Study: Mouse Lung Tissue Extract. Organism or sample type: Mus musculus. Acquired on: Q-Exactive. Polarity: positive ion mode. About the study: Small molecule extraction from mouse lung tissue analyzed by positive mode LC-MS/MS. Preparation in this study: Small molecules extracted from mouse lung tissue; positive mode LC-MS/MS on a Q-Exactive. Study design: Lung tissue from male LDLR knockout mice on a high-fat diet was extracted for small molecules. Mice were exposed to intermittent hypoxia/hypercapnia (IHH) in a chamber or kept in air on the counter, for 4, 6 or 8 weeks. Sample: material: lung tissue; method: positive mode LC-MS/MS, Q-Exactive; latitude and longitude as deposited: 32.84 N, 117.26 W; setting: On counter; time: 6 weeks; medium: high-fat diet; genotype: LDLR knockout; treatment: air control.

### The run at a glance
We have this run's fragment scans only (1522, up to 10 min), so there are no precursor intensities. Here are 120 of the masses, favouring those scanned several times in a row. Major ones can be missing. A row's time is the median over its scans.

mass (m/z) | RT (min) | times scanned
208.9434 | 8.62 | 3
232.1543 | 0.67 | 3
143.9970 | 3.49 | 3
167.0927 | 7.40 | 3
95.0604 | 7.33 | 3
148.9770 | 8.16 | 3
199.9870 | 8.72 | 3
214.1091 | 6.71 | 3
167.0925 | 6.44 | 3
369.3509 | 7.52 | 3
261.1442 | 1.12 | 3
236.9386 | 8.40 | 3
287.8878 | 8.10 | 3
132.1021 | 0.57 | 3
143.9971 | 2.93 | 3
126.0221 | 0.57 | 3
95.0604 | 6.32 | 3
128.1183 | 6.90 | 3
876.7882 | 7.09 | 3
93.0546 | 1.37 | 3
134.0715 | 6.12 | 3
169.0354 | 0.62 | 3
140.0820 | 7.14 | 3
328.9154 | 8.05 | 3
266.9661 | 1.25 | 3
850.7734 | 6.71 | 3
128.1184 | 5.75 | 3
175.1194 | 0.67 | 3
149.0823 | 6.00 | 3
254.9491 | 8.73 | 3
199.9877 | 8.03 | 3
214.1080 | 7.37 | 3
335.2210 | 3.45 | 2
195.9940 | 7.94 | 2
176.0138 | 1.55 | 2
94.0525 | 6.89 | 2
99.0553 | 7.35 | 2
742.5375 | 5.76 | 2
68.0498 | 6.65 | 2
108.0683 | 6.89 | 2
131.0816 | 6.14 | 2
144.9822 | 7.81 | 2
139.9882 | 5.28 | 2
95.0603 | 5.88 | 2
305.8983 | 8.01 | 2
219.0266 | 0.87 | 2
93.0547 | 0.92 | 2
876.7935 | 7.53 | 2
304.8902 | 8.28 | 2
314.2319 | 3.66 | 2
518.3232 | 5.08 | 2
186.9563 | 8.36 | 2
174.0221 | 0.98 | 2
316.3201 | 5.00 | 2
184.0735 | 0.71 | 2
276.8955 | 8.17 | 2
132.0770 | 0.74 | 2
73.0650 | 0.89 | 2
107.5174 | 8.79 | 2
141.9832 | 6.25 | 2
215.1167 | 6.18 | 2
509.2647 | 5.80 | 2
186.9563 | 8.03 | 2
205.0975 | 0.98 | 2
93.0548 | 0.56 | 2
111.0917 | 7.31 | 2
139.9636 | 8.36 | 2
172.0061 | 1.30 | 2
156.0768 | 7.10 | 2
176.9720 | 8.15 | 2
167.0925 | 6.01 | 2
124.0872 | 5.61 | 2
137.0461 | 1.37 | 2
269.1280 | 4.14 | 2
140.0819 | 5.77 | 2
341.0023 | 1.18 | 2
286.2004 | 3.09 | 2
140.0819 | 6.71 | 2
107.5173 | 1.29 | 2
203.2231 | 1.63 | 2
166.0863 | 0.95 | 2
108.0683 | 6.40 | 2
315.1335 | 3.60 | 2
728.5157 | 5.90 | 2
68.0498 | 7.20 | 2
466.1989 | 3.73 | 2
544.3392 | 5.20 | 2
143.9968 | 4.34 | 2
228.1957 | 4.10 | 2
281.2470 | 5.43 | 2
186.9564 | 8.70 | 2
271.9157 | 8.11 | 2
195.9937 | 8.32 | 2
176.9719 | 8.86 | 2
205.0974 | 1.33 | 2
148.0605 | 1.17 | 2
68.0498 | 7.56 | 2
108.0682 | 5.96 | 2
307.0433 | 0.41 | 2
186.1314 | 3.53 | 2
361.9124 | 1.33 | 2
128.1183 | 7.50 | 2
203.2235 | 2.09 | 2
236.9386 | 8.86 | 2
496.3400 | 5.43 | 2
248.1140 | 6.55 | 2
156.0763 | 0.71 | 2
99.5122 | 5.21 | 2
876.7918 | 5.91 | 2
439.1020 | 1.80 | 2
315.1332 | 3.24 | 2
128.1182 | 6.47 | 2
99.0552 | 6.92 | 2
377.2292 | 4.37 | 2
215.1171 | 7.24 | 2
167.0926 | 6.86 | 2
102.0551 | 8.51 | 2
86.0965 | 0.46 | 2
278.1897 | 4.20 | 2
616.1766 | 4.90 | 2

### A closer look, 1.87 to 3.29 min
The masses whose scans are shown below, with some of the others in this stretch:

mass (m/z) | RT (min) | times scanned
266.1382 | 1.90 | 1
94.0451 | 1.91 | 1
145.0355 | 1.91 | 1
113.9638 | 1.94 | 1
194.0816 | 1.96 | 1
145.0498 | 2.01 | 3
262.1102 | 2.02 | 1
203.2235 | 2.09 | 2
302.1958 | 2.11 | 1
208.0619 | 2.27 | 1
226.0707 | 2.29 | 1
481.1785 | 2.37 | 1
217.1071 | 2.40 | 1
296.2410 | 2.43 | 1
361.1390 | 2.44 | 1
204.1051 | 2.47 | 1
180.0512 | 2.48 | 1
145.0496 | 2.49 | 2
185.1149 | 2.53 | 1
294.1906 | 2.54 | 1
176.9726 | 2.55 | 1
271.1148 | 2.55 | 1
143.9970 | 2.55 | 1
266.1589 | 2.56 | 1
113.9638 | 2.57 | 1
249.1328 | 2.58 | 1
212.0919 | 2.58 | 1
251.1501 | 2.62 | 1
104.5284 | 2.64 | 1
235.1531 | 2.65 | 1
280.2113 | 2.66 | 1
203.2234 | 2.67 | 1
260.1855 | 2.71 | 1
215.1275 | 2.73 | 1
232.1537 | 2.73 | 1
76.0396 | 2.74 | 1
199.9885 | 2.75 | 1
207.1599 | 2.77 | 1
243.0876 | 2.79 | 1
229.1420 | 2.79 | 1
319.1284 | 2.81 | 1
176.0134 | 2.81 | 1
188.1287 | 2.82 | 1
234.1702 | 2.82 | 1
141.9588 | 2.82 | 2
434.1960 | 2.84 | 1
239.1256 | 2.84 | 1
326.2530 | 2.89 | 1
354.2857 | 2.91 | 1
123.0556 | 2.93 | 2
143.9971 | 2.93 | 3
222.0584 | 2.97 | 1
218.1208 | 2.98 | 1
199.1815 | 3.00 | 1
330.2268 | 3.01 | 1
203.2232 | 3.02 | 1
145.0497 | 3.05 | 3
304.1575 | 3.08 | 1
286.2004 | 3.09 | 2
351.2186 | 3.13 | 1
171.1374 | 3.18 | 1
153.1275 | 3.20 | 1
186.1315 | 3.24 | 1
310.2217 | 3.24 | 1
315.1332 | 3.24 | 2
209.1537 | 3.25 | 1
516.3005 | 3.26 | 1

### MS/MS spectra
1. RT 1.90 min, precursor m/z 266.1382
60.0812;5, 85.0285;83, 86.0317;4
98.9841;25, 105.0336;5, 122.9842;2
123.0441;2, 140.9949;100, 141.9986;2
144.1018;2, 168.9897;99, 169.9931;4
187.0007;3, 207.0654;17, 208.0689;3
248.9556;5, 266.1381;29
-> The ion is C14H20NO4+. Some main peaks are unassigned, so the spectrum may be mixed.

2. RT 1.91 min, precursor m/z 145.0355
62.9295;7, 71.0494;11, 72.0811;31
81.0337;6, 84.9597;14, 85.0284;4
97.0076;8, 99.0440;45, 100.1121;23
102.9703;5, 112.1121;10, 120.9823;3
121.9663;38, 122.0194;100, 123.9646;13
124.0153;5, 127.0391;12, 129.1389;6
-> Unknown.

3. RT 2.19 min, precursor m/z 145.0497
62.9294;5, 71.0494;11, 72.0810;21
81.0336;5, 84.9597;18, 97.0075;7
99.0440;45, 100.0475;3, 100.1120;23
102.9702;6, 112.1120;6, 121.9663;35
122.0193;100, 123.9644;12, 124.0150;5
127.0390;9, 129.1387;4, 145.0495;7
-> The ion is C6H9O4+. Some main peaks are unassigned, so the spectrum may be mixed.

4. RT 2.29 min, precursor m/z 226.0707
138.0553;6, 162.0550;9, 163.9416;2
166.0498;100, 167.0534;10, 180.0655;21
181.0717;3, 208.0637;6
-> Likely formula C10H11NO5 ([M+H]+, ion C10H12NO5+). Confidence 0.98.
Peak formulas, by exact mass:
m/z 180.0655 C9H10NO3+ (CH2O2 lost)
m/z 166.0498 C8H8NO3+ (C2H4O2 lost)
m/z 162.0550 C9H8NO2+ (CH2O2 + H2O lost)
m/z 138.0553 C7H8NO2+ (C3H4O3 lost)
Chance of each structure for C10H11NO5 [M+H]+:
2-(4-hydroxyanilino)butanedioic acid, O=C(O)CC(Nc1ccc(O)cc1)C(=O)O 0.21
not listed 0.79

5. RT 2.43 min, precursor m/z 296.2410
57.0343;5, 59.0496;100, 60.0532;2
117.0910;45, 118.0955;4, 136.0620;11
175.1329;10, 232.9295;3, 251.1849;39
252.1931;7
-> Ion formula probably C14H34NO5+. Confidence 0.71.
Peak formulas, by exact mass:
m/z 251.1849 C12H27O5+ (C2H7N lost)
m/z 117.0910 C6H13O2+
m/z 59.0496 C3H7O+
m/z 57.0343 C3H5O+
Chance of each structure for C14H30O5 [M+NH4]+:
CCOCC(C)OCC(C)OCC(C)OCC(C)O 0.27
2-[2-[2-(2-ethoxypropoxy)propoxy]propoxy]propan-1-ol, CCOC(C)COC(C)COC(C)COC(C)CO 0.08
CCOCCCOCCCOCCCOCCCO (in silico) 0.03
not listed 0.62

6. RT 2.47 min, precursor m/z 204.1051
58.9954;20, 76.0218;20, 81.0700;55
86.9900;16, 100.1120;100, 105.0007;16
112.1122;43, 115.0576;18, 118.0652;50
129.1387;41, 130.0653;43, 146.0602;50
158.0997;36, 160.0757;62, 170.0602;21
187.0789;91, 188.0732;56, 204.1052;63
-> Tentatively 2-pentyl-1,3-thiazolidine-4-carboxylic acid, CCCCCC1NC(C(=O)O)CS1 (C9H17NO2S, [M+H]+). Confidence 0.51. Likely class: Carboxylic acids and derivatives.
Peak formulas, by exact mass:
m/z 204.1052 C9H18NO2S+ precursor
m/z 188.0732 C8H14NO2S+ (CH4 lost)
m/z 187.0789 C9H15O2S+ (NH3 lost)
m/z 158.0997 C8H16NS+ (CH2O2 lost)
m/z 118.0652 C8H8N+
m/z 115.0576 C6H11S+ (C3H7NO2 lost)
m/z 112.1122 C7H14N+ (C2H4O2S lost)
m/z 105.0007 C3H5O2S+ (C6H13N lost)
m/z 100.1120 C6H14N+
m/z 86.9900 C3H3OS+
m/z 81.0700 C6H9+
m/z 76.0218 C2H6NS+
m/z 58.9954 C2H3S+
Chance of each structure for C9H17NO2S [M+H]+:
2-pentyl-1,3-thiazolidine-4-carboxylic acid, CCCCCC1NC(C(=O)O)CS1 0.51
2-pentan-2-yl-1,3-thiazolidine-4-carboxylic acid, CCCC(C)C1NC(C(=O)O)CS1 0.07
not listed 0.42

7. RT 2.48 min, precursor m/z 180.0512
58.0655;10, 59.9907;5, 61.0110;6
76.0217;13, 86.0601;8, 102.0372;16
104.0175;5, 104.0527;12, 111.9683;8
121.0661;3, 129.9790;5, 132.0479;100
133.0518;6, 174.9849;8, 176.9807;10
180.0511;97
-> Ion formula probably C6H14NOS2+. Confidence 0.74.
Peak formulas, by exact mass:
m/z 180.0511 C6H14NOS2+ precursor
m/z 132.0479 C5H10NOS+ (CH4S lost)
m/z 104.0527 C4H10NS+ (C2H4OS lost)
m/z 104.0175 C3H6NOS+ (C3H8S lost)
m/z 102.0372 C4H8NS+ (C2H6OS lost)
m/z 86.0601 C4H8NO+ (C2H6S2 lost)
m/z 76.0217 C2H6NS+
m/z 61.0110 C2H5S+
m/z 59.9907 CH2NS+
m/z 58.0655 C3H8N+
Chance of each structure for C6H13NOS2 [M+H]+:
N-ethyl-N-[methylsulfanyl(sulfinyl)methyl]ethanamine, CCN(CC)C(SC)=S=O 0.19
not listed 0.81

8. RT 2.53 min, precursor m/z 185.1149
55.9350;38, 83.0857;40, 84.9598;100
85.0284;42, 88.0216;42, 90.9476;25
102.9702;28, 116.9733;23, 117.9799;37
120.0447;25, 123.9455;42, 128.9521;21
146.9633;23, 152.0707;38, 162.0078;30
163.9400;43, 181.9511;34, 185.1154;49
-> No confident match or formula.

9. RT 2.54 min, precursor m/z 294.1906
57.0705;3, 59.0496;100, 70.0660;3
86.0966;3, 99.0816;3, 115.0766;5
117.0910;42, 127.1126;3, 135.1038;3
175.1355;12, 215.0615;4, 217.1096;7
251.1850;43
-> Losses from the precursor: HNCO to 251.1850. Ranked ion formulas (unconfirmed): C13H28NO6+ 0.69. Assuming C13H28NO6+: fragments: 251.1850 C12H27O5+, 117.0910 C6H13O2+, 59.0496 C3H7O+.

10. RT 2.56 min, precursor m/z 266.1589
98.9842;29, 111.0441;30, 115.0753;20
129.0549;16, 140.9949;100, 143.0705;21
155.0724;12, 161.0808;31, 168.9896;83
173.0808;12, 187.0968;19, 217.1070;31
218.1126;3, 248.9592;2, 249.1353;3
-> Likely formula C11H20O6 ([M+NH4]+, ion C11H24NO6+). Some main peaks are unassigned, so the spectrum may be mixed.

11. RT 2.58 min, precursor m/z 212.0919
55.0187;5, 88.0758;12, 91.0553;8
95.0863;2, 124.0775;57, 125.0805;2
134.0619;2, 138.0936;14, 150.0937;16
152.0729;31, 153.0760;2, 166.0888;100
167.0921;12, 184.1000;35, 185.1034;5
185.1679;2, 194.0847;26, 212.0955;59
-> Fragments with one fitting formula: 91.0553 C7H7+, 88.0758 C4H10NO+.

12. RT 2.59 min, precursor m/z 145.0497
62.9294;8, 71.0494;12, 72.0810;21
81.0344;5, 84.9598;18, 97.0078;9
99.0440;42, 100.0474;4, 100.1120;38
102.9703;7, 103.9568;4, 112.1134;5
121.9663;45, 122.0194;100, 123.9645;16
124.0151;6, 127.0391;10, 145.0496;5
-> The ion is C6H9O4+. Some main peaks are unassigned, so the spectrum may be mixed.

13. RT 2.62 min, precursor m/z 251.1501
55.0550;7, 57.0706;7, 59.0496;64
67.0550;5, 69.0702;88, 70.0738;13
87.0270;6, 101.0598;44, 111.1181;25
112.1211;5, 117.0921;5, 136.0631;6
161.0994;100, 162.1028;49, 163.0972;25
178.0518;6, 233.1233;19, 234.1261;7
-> Fragments with one fitting formula: 111.1181 C8H15+, 69.0702 C5H9+, 59.0496 C3H7O+, 57.0706 C4H9+, 55.0550 C4H7+.

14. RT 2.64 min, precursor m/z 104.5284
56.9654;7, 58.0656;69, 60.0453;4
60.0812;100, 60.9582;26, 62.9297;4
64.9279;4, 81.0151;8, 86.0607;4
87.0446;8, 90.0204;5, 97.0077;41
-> Unassigned.

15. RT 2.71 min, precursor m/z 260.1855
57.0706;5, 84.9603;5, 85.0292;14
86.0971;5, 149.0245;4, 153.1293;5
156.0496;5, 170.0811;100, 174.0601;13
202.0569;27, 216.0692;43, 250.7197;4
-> Ion formula probably C13H26NO4+. A better scan would help confirm this. Some main peaks are unassigned, so the spectrum may be mixed.

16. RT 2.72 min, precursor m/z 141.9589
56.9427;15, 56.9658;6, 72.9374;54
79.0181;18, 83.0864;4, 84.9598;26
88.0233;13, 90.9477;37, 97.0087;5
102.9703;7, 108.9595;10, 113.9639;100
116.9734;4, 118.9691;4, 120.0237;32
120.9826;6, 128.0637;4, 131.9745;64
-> Likely inorganic or metal-containing ion. Confidence 0.80.

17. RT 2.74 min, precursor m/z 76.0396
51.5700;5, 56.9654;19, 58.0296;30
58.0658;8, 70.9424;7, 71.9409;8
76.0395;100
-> Likely formula C2H5NO2 ([M+H]+, ion C2H6NO2+).

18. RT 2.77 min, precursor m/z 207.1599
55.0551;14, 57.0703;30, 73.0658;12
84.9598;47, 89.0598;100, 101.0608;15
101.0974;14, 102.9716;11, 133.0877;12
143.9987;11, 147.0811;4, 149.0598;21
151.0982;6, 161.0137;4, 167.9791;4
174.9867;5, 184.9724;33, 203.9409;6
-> [M+H]+ of C10H22O4, probably Triethylene glycol monobutyl ether, CCCCOCCOCCOCCO. Confidence 0.84.
Peak formulas, by exact mass:
m/z 101.0608 C5H9O2+
m/z 89.0598 C4H9O2+
m/z 73.0658 C4H9O+
m/z 57.0703 C4H9+
m/z 55.0551 C4H7+
Chance of each structure for C10H22O4 [M+H]+:
Triethylene glycol monobutyl ether, CCCCOCCOCCOCCO 0.84
not listed 0.16

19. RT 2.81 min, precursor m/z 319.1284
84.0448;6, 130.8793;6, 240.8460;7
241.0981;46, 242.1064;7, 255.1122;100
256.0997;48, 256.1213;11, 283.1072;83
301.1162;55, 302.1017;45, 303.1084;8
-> Likely formula C16H18N2O5 ([M+H]+, ion C16H19N2O5+). Confidence 0.88.
Peak formulas, by exact mass:
m/z 302.1017 C16H16NO5+ (NH3 lost)
m/z 283.1072 C16H15N2O3+ (2 H2O lost)
m/z 256.1213 C15H16N2O2+•
m/z 255.1122 C15H15N2O2+ (CH2O2 + H2O lost)
m/z 241.0981 C14H13N2O2+ (C2H6O3 lost)
m/z 84.0448 C4H6NO+
Chance of each structure for C16H18N2O5 [M+H]+:
C=CC1=C(C)C(=O)NC1=CC1(O)NC(=O)C(CCC(=O)O)=C1C 0.16
C=CC1=C(C)C(=O)NC1(O)C=C1NC(=O)C(CCC(=O)O)=C1C 0.15
C=CC1=C(C)C(O)(C=C2NC(=O)C(CCC(=O)O)=C2C)NC1=O 0.12
C=CC1=C(C)C(=CC2(O)NC(=O)C(CCC(=O)O)=C2C)NC1=O 0.12
not listed 0.45

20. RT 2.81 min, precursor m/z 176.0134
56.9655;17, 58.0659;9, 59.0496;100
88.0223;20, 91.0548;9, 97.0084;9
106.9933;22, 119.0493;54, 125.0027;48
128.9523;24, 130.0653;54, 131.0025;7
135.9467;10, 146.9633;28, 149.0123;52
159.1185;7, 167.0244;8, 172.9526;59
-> No annotation.

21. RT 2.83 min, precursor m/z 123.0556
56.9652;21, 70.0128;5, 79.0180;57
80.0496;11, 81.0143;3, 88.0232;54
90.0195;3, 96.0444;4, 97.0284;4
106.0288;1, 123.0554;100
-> Likely formula C6H6N2O ([M+H]+, ion C6H7N2O+).

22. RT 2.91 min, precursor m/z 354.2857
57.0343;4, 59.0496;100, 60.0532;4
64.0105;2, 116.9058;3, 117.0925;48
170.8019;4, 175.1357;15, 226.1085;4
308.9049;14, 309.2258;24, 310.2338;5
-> Ion formula probably C17H40NO6+. This spectrum alone may not be enough to confirm it. Confidence 0.65.
Peak formulas, by exact mass:
m/z 309.2258 C15H33O6+ (C2H7N lost)
m/z 175.1357 C12H17N+•
m/z 59.0496 C3H7O+
m/z 57.0343 C3H5O+
Chance of each structure for C17H36O6 [M+NH4]+:
CCOCC(C)OCC(C)OCC(C)OCC(C)OCC(C)O 0.12
CCOC(C)COC(C)COC(C)COC(C)COC(C)CO 0.08
not listed 0.80

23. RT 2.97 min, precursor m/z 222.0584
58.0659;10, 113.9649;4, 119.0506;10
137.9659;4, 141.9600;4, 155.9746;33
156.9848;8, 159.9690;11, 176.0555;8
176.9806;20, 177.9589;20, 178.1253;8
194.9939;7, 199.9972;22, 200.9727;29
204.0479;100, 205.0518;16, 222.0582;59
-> Likely formula C11H11NO2S ([M+H]+, ion C11H12NO2S+).

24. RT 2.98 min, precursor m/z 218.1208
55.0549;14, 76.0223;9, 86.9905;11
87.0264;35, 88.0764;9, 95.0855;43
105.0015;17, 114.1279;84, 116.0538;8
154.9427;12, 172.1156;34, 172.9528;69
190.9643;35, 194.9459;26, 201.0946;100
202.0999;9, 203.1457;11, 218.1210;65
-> Tentatively 2-hexyl-1,3-thiazolidine-4-carboxylic acid, CCCCCCC1NC(C(=O)O)CS1 (C10H19NO2S, [M+H]+). Confidence 0.56. Likely class: Carboxylic acids and derivatives.
Peak formulas, by exact mass:
m/z 218.1210 C10H20NO2S+ precursor
m/z 201.0946 C10H17O2S+ (NH3 lost)
m/z 172.1156 C9H18NS+ (CH2O2 lost)
m/z 116.0538 C5H10NS+
m/z 114.1279 C7H16N+
m/z 105.0015 C3H5O2S+
m/z 95.0855 C7H11+
m/z 88.0764 C4H10NO+
m/z 87.0264 C4H7S+
m/z 86.9905 C3H3OS+
m/z 76.0223 C2H6NS+
m/z 55.0549 C4H7+
Chance of each structure for C10H19NO2S [M+H]+:
2-hexyl-1,3-thiazolidine-4-carboxylic acid, CCCCCCC1NC(C(=O)O)CS1 0.56
2-methyl-2-pentyl-1,3-thiazolidine-4-carboxylic acid, CCCCCC1(C)NC(C(=O)O)CS1 0.04
not listed 0.40

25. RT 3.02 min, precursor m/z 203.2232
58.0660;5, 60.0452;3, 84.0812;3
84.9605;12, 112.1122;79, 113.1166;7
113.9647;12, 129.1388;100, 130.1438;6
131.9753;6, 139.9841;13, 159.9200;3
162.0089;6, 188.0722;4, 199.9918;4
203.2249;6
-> Spermine, NCCCNCCCCNCCCN; C10H26N4, [M+H]+. No standard was run. Some main peaks are unassigned, so the spectrum may be mixed.

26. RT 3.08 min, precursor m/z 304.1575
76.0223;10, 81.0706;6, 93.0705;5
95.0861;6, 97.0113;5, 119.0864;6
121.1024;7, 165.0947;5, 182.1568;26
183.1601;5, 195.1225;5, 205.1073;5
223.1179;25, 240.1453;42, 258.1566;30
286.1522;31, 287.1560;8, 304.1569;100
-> Ion formula probably C14H26NO4S+. A better scan would help confirm this. Some main peaks are unassigned, so the spectrum may be mixed.

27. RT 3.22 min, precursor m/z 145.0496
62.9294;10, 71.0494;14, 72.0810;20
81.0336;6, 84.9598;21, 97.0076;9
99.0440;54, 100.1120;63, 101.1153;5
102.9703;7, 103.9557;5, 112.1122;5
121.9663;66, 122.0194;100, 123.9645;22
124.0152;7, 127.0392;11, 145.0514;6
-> The ion is C6H9O4+. Some main peaks are unassigned, so the spectrum may be mixed.

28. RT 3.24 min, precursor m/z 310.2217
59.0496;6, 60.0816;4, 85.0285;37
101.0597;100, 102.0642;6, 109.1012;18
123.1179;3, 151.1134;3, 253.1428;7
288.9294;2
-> Ranked ion formulas (unconfirmed): C14H32NO6+ 0.70. Assuming C14H32NO6+: fragment formulas: 109.1012 C8H13+, 101.0597 C5H9O2+, 85.0285 C4H5O2+, 59.0496 C3H7O+.

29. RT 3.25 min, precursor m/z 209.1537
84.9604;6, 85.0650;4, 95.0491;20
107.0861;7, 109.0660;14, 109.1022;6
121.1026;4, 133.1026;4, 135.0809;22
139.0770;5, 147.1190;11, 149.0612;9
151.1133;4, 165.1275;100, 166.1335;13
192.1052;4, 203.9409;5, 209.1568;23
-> Ion formula probably C13H21O2+. This spectrum alone may not be enough to confirm it. Confidence 0.79.
Peak formulas, by exact mass:
m/z 165.1275 C11H17O+ (C2H4O lost)
m/z 135.0809 C9H11O+ (C4H10O lost)
m/z 109.1022 C8H13+
m/z 109.0660 C7H9O+
m/z 107.0861 C8H11+
m/z 95.0491 C6H7O+
m/z 85.0650 C5H9O+

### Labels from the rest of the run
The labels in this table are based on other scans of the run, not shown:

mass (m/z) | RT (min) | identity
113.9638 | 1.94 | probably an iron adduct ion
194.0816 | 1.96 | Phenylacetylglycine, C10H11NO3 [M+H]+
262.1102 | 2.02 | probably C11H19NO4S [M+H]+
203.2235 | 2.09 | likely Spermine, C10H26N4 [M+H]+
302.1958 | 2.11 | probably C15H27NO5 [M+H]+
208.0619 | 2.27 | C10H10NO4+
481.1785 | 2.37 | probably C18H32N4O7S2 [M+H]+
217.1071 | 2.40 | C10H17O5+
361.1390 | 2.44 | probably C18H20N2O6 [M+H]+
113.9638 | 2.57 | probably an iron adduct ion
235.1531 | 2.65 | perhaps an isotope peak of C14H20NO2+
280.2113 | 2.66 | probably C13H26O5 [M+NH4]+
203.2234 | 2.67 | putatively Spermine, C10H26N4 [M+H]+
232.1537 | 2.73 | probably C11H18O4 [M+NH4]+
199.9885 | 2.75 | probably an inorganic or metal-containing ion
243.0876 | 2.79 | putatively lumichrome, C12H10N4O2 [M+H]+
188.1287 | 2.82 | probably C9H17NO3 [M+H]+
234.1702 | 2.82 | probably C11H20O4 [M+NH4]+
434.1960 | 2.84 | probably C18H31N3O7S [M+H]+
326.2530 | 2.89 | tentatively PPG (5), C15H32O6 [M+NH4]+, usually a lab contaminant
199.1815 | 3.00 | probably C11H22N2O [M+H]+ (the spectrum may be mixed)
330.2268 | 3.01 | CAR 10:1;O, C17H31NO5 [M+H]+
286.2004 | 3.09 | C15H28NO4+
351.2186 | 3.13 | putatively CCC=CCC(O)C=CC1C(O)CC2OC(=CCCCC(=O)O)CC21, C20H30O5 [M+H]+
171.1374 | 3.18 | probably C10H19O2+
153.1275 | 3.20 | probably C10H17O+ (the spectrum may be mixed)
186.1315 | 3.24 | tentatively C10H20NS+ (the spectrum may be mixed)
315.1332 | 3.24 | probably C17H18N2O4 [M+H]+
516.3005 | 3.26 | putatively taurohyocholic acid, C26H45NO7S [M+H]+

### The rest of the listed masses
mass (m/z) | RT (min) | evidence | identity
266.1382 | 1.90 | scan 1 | probably C14H20NO4+ (the spectrum may be mixed)
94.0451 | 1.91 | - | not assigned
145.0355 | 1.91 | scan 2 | not assigned
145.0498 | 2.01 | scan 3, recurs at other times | probably C6H9O4+ (the spectrum may be mixed) (perhaps background, or a peak's tail)
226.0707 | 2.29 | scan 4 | probably C10H11NO5 [M+H]+
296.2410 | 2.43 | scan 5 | tentatively C14H34NO5+
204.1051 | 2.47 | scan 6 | tentatively 2-pentyl-1,3-thiazolidine-4-carboxylic acid, C9H17NO2S [M+H]+
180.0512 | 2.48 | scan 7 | tentatively C6H14NOS2+
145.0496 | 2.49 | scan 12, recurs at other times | probably C6H9O4+ (the spectrum may be mixed) (perhaps background, or a peak's tail)
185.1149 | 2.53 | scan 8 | not assigned
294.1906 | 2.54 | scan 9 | not assigned
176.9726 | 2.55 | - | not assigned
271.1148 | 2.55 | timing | probably [M+Na]+ of the molecule that gives 266.1589 (C11H20O6)
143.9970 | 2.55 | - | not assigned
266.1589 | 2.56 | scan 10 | probably C11H20O6 [M+NH4]+ (the spectrum may be mixed)
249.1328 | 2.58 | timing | probably [M+H]+ of the molecule that gives 266.1589 (C11H20O6)
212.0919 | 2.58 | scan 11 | not assigned
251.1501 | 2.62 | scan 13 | not assigned
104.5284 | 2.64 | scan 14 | not assigned
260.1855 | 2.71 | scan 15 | tentatively C13H26NO4+ (the spectrum may be mixed)
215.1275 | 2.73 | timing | probably [M+H]+ of the molecule that gives 232.1537 (C11H18O4)
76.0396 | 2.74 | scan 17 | probably C2H5NO2 [M+H]+
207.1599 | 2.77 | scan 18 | likely Triethylene glycol monobutyl ether, C10H22O4 [M+H]+, usually a lab contaminant
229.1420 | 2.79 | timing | probably [M+Na]+ of the molecule that gives 207.1599 (likely Triethylene glycol monobutyl ether), usually a lab contaminant
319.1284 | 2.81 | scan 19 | probably C16H18N2O5 [M+H]+
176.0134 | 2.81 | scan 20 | not assigned
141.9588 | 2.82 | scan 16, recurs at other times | probably an inorganic or metal-containing ion (perhaps background, or a peak's tail)
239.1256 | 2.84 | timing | probably [M+Na]+ of the molecule that gives 234.1702 (C11H20O4)
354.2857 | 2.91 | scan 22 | tentatively C17H40NO6+
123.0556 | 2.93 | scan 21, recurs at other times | probably C6H6N2O [M+H]+ (perhaps background, or a peak's tail)
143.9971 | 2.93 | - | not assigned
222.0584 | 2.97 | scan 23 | probably C11H11NO2S [M+H]+
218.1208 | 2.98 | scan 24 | tentatively 2-hexyl-1,3-thiazolidine-4-carboxylic acid, C10H19NO2S [M+H]+
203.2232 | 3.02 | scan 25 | likely Spermine, C10H26N4 [M+H]+ (the spectrum may be mixed)
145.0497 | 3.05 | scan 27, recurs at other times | probably C6H9O4+ (the spectrum may be mixed) (perhaps background, or a peak's tail)
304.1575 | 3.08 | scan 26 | tentatively C14H26NO4S+ (the spectrum may be mixed)
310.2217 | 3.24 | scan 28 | not assigned
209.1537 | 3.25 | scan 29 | tentatively C13H21O2+

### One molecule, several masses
- At 2.56 min, 3 masses probably come from one molecule, C11H20O6: 266.1589 [M+NH4]+, 249.1328 [M+H]+ and 271.1148 [M+Na]+.
- At 2.73 min, 2 masses probably come from one molecule, C11H18O4: 232.1537 [M+NH4]+ and 215.1275 [M+H]+.
- At 2.77 min, 2 masses probably come from one molecule, likely Triethylene glycol monobutyl ether (C10H22O4), usually a lab contaminant: 207.1599 [M+H]+ and 229.1420 [M+Na]+.
- At 2.82 min, 2 masses probably come from one molecule, C11H20O4: 234.1702 [M+NH4]+ and 239.1256 [M+Na]+.